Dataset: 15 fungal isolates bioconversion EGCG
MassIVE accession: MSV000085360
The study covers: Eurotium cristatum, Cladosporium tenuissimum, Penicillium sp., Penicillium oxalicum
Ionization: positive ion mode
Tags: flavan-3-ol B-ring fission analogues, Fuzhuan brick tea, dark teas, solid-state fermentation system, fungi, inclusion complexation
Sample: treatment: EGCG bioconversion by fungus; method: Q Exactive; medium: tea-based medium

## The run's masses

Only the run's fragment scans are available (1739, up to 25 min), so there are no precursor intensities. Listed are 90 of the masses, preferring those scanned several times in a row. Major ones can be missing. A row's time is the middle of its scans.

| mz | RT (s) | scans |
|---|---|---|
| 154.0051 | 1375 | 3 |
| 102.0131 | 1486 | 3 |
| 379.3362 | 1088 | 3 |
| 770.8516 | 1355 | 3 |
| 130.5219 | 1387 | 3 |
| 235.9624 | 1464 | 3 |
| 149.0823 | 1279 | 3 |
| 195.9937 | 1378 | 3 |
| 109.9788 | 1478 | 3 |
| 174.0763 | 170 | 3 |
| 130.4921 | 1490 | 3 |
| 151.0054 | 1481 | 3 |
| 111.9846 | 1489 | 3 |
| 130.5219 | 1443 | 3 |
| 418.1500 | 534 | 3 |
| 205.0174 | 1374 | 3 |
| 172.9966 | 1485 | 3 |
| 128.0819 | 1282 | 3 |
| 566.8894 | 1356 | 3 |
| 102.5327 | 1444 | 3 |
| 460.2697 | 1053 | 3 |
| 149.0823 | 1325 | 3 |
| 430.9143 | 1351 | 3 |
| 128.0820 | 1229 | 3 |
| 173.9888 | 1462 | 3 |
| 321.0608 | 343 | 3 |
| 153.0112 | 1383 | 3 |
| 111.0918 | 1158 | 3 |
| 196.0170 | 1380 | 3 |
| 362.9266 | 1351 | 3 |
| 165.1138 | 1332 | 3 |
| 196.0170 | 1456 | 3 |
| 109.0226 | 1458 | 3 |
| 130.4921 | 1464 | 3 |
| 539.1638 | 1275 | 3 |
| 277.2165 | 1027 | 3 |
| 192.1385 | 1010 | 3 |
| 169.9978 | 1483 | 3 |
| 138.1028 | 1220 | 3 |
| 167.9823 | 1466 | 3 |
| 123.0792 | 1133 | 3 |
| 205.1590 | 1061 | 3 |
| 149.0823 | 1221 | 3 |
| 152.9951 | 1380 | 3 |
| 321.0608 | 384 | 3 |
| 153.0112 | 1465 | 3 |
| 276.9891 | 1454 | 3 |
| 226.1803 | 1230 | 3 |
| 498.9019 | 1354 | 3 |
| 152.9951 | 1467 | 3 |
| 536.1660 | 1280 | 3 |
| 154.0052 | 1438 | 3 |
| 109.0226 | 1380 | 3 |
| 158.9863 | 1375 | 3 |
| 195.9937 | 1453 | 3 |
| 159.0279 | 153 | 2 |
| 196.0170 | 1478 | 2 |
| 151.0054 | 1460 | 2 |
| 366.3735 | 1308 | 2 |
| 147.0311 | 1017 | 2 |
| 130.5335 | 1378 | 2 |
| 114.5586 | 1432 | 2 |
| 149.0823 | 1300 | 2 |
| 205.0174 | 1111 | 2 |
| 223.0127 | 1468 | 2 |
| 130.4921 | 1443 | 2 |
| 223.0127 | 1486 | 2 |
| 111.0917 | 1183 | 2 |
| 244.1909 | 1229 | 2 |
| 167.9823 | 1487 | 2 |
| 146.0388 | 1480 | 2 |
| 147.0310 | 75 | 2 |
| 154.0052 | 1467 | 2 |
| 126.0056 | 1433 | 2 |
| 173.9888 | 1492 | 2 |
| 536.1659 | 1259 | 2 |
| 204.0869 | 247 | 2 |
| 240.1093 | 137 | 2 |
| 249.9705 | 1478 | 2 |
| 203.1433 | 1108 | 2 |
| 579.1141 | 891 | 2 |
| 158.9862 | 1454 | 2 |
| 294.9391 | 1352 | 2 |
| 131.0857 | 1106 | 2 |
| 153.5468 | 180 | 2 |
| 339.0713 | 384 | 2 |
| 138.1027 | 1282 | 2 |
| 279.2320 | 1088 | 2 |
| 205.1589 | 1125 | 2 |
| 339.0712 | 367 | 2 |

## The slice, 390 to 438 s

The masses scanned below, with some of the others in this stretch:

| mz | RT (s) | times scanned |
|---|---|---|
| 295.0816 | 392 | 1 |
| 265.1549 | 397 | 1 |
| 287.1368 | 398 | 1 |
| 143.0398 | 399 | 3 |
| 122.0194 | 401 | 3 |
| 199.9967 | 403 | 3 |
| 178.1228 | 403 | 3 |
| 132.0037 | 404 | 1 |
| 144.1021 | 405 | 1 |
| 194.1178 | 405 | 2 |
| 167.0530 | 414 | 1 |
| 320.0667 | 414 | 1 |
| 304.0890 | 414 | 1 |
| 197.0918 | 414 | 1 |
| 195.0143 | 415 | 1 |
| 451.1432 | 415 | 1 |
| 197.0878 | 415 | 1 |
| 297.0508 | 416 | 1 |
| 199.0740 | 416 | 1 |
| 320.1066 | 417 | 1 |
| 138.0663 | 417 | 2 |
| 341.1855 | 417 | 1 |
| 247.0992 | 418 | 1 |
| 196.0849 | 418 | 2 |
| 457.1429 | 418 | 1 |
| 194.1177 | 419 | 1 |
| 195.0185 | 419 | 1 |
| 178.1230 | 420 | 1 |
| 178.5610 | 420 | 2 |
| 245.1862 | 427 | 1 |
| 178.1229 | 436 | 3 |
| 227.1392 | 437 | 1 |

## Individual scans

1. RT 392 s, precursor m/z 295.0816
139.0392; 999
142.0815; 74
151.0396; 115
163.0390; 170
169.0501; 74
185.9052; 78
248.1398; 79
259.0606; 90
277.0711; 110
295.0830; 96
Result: Best ion formula, uncertain: C14H15O7+. This spectrum alone may not be enough to confirm it. Estimated probability 0.82.
Fragment ions:
295.0830 C14H15O7+ precursor
277.0711 C14H13O6+ (H2O lost)
259.0606 C14H11O5+ (2 H2O lost)
169.0501 C8H9O4+ (C6H6O3 lost)
163.0390 C9H7O3+ (C5H8O4 lost)
151.0396 C8H7O3+ (C6H8O4 lost)
139.0392 C7H7O3+ (C7H8O4 lost)

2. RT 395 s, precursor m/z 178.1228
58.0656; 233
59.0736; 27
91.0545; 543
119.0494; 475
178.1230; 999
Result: The ion is C11H16NO+. Estimated probability 1.00.
Structure candidates for C11H16NO [M]+, most likely first:
(3-formylphenyl)methyl-trimethylazanium, C[N+](C)(C)Cc1cccc(C=O)c1 (26%)
(2-formylphenyl)methyl-trimethylazanium, C[N+](C)(C)Cc1ccccc1C=O (26%)
trimethyl(phenacyl)azanium, C[N+](C)(C)CC(=O)c1ccccc1 (16%)
(4-formylphenyl)methyl-trimethylazanium, C[N+](C)(C)Cc1ccc(C=O)cc1 (4%)
something else (28%)
Fragment ions:
178.1230 C11H16NO+ precursor
119.0494 C8H7O+ (C3H9N lost)
91.0545 C7H7+ (C4H9NO lost)
58.0656 C3H8N+ (C8H8O lost)

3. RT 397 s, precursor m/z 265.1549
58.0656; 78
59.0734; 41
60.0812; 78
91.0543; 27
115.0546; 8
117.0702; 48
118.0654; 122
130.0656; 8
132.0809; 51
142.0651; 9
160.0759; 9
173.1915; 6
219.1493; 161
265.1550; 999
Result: The ion is C14H21N2O3+. Estimated probability 0.95.
Structure candidates for C14H21N2O3 [M]+, most likely first:
C[N+](C)(C)CC(=O)NC(Cc1ccccc1)C(=O)O (in silico) (22%)
something else (78%)
Fragment ions:
265.1550 C14H21N2O3+ precursor
219.1493 C13H19N2O+ (CH2O2 lost)
160.0759 C10H10NO+ (C4H11NO2 lost)
142.0651 C10H8N+
132.0809 C9H10N+ (C5H11NO3 lost)
130.0656 C9H8N+ (C5H13NO3 lost)
118.0654 C8H8N+ (C6H13NO3 lost)
117.0702 C9H9+ (C5H12N2O3 lost)
115.0546 C9H7+ (C5H14N2O3 lost)
91.0543 C7H7+ (C7H14N2O3 lost)
60.0812 C3H10N+
58.0656 C3H8N+

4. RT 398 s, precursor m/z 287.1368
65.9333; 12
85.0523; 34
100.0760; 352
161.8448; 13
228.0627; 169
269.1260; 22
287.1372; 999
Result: C14H20N2NaO3+; most likely C14H20N2O3 as [M+Na]+. No structure assigned. Estimated probability 0.71.
Fragment ions:
287.1372 C14H20N2NaO3+ precursor
269.1260 C14H18N2NaO2+ (H2O lost)
228.0627 C11H11NNaO3+ (C3H9N lost)
100.0760 C5H10NO+ (C9H10NNaO2 lost)

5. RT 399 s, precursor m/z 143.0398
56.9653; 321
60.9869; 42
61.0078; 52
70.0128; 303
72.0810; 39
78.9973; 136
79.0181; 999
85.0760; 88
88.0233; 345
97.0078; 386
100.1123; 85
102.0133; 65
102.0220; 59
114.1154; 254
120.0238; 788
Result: No confident match or formula.

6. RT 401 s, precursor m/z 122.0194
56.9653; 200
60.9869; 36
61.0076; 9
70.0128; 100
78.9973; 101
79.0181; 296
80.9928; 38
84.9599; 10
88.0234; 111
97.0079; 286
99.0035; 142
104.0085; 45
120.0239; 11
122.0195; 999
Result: Losses from the precursor: H2O to 104.0085.

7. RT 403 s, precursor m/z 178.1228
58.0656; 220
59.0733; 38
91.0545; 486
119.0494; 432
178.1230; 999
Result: The ion is C11H16NO+. Estimated probability 1.00.
Structure candidates for C11H16NO [M]+, most likely first:
(3-formylphenyl)methyl-trimethylazanium, C[N+](C)(C)Cc1cccc(C=O)c1 (26%)
(2-formylphenyl)methyl-trimethylazanium, C[N+](C)(C)Cc1ccccc1C=O (26%)
trimethyl(phenacyl)azanium, C[N+](C)(C)CC(=O)c1ccccc1 (16%)
(4-formylphenyl)methyl-trimethylazanium, C[N+](C)(C)Cc1ccc(C=O)cc1 (4%)
something else (28%)
Fragment ions:
178.1230 C11H16NO+ precursor
119.0494 C8H7O+ (C3H9N lost)
91.0545 C7H7+ (C4H9NO lost)
58.0656 C3H8N+ (C8H8O lost)

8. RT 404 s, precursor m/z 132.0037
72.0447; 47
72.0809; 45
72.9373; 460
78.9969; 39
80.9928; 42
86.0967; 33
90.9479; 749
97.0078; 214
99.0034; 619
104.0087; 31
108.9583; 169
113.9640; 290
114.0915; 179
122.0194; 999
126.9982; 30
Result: Likely inorganic or metal-containing ion. Estimated probability 0.80.

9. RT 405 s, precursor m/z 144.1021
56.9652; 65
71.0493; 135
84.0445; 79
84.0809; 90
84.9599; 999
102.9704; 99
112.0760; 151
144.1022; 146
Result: Best ion formula, uncertain: C7H14NO2+. Some main peaks are unassigned, so the spectrum may be mixed.

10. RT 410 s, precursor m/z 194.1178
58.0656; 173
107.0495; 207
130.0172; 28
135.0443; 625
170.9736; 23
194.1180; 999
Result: Tentatively (4-carboxyphenyl)methyl-trimethylazanium, C[N+](C)(C)Cc1ccc(C(=O)O)cc1 or a related isomer (C11H16NO2, [M]+). Estimated probability 0.52.
Structure candidates for C11H16NO2 [M]+, most likely first:
(4-carboxyphenyl)methyl-trimethylazanium, C[N+](C)(C)Cc1ccc(C(=O)O)cc1 (42%)
(3-carboxyphenyl)methyl-trimethylazanium, C[N+](C)(C)Cc1cccc(C(=O)O)c1 (6%)
something else (52%)
Fragment ions:
194.1180 C11H16NO2+ precursor
135.0443 C8H7O2+ (C3H9N lost)
107.0495 C7H7O+ (C4H9NO lost)
58.0656 C3H8N+ (C8H8O2 lost)

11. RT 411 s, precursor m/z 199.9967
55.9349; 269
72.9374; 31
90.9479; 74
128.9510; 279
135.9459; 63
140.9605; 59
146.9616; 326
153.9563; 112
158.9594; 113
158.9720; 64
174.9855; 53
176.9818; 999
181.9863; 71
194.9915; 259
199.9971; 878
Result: Likely inorganic or metal-containing ion. Estimated probability 0.80.

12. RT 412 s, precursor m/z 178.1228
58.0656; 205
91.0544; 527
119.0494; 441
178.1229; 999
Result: The ion is C11H16NO+. Estimated probability 1.00.
Structure candidates for C11H16NO [M]+, most likely first:
(3-formylphenyl)methyl-trimethylazanium, C[N+](C)(C)Cc1cccc(C=O)c1 (26%)
(2-formylphenyl)methyl-trimethylazanium, C[N+](C)(C)Cc1ccccc1C=O (26%)
trimethyl(phenacyl)azanium, C[N+](C)(C)CC(=O)c1ccccc1 (16%)
(4-formylphenyl)methyl-trimethylazanium, C[N+](C)(C)Cc1ccc(C=O)cc1 (4%)
something else (28%)
Fragment ions:
178.1229 C11H16NO+ precursor
119.0494 C8H7O+ (C3H9N lost)
91.0544 C7H7+ (C4H9NO lost)
58.0656 C3H8N+ (C8H8O lost)

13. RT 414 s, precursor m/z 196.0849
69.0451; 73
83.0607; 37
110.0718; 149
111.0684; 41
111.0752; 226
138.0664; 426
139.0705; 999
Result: Fragments with one fitting formula: 138.0664 C6H8N3O+, 110.0718 C5H8N3+, 69.0451 C3H5N2+.

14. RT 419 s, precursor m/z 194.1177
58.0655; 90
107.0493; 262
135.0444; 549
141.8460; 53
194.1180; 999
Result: The ion is C11H16NO2+. Estimated probability 1.00.
Fragment ions:
194.1180 C11H16NO2+ precursor
135.0444 C8H7O2+ (C3H9N lost)
107.0493 C7H7O+ (C4H9NO lost)
58.0655 C3H8N+ (C8H8O2 lost)

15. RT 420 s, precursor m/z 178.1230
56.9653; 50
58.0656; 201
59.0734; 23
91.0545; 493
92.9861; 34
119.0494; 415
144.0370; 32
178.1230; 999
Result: The ion is C11H16NO+. Estimated probability 1.00.
Structure candidates for C11H16NO [M]+, most likely first:
(3-formylphenyl)methyl-trimethylazanium, C[N+](C)(C)Cc1cccc(C=O)c1 (25%)
(2-formylphenyl)methyl-trimethylazanium, C[N+](C)(C)Cc1ccccc1C=O (25%)
trimethyl(phenacyl)azanium, C[N+](C)(C)CC(=O)c1ccccc1 (16%)
(4-formylphenyl)methyl-trimethylazanium, C[N+](C)(C)Cc1ccc(C=O)cc1 (4%)
something else (30%)
Fragment ions:
178.1230 C11H16NO+ precursor
119.0494 C8H7O+ (C3H9N lost)
91.0545 C7H7+ (C4H9NO lost)
58.0656 C3H8N+ (C8H8O lost)

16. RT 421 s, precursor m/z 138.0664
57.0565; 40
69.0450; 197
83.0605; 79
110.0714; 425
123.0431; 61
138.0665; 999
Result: C6H8N3O+; most likely C6H7N3O as [M+H]+. No structure assigned. Estimated probability 0.96.
Fragment ions:
138.0665 C6H8N3O+ precursor
123.0431 C5H5N3O+•
110.0714 C5H8N3+ (CO lost)
83.0605 C4H7N2+ (C2HNO lost)
69.0450 C3H5N2+ (C3H3NO lost)

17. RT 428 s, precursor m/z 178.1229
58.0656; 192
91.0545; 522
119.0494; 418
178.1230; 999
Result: The ion is C11H16NO+. Estimated probability 1.00.
Structure candidates for C11H16NO [M]+, most likely first:
(3-formylphenyl)methyl-trimethylazanium, C[N+](C)(C)Cc1cccc(C=O)c1 (26%)
(2-formylphenyl)methyl-trimethylazanium, C[N+](C)(C)Cc1ccccc1C=O (26%)
trimethyl(phenacyl)azanium, C[N+](C)(C)CC(=O)c1ccccc1 (16%)
(4-formylphenyl)methyl-trimethylazanium, C[N+](C)(C)Cc1ccc(C=O)cc1 (4%)
something else (28%)
Fragment ions:
178.1230 C11H16NO+ precursor
119.0494 C8H7O+ (C3H9N lost)
91.0545 C7H7+ (C4H9NO lost)
58.0656 C3H8N+ (C8H8O lost)

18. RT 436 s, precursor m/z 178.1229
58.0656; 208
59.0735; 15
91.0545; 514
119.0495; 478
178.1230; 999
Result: The ion is C11H16NO+. Estimated probability 1.00.
Structure candidates for C11H16NO [M]+, most likely first:
(3-formylphenyl)methyl-trimethylazanium, C[N+](C)(C)Cc1cccc(C=O)c1 (26%)
(2-formylphenyl)methyl-trimethylazanium, C[N+](C)(C)Cc1ccccc1C=O (26%)
trimethyl(phenacyl)azanium, C[N+](C)(C)CC(=O)c1ccccc1 (16%)
(4-formylphenyl)methyl-trimethylazanium, C[N+](C)(C)Cc1ccc(C=O)cc1 (4%)
something else (28%)
Fragment ions:
178.1230 C11H16NO+ precursor
119.0495 C8H7O+ (C3H9N lost)
91.0545 C7H7+ (C4H9NO lost)
58.0656 C3H8N+ (C8H8O lost)

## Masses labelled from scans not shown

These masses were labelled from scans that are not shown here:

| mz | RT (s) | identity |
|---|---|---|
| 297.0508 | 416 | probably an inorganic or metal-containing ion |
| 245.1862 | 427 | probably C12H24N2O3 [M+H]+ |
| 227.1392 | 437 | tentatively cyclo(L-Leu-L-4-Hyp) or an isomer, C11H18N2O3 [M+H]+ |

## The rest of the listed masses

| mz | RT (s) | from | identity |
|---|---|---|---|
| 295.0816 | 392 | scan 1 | tentatively C14H15O7+ |
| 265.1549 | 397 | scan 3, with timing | probably [M+H]+ of the molecule that gives 287.1368 (C14H20N2O3) |
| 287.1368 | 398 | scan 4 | probably C14H20N2O3 [M+Na]+ |
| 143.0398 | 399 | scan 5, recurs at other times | unassigned (perhaps background, or a peak's tail) |
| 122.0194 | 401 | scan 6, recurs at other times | unassigned (perhaps background, or a peak's tail) |
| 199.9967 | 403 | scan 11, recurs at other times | probably an inorganic or metal-containing ion (perhaps background, or a peak's tail) |
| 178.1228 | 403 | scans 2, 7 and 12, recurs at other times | C11H16NO+ (perhaps background, or a peak's tail) |
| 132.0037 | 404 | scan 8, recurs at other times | probably an inorganic or metal-containing ion (perhaps background, or a peak's tail) |
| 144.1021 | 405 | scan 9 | tentatively C7H14NO2+ (the spectrum may be mixed) |
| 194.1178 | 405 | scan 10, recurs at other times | tentatively (4-carboxyphenyl)methyl-trimethylazanium or an isomer, C11H16NO2 [M]+, usually a lab contaminant (perhaps background, or a peak's tail) |
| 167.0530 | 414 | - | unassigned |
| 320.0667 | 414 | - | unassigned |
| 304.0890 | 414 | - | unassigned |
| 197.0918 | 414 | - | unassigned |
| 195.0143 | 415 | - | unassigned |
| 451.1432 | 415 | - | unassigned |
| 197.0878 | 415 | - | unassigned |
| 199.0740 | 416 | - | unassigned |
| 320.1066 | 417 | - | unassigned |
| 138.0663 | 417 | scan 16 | probably C6H7N3O [M+H]+ |
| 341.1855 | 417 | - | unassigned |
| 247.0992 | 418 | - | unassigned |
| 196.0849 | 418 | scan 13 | unassigned |
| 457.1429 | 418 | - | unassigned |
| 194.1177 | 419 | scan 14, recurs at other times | C11H16NO2+ (perhaps background, or a peak's tail) |
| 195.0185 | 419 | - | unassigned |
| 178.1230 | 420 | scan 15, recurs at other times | C11H16NO+ (perhaps background, or a peak's tail) |
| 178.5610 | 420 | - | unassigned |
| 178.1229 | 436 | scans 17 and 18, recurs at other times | C11H16NO+ (perhaps background, or a peak's tail) |

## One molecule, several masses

- At 398 s, 2 masses probably come from one molecule, C14H20N2O3: 287.1368 [M+Na]+ and 265.1549 [M+H]+.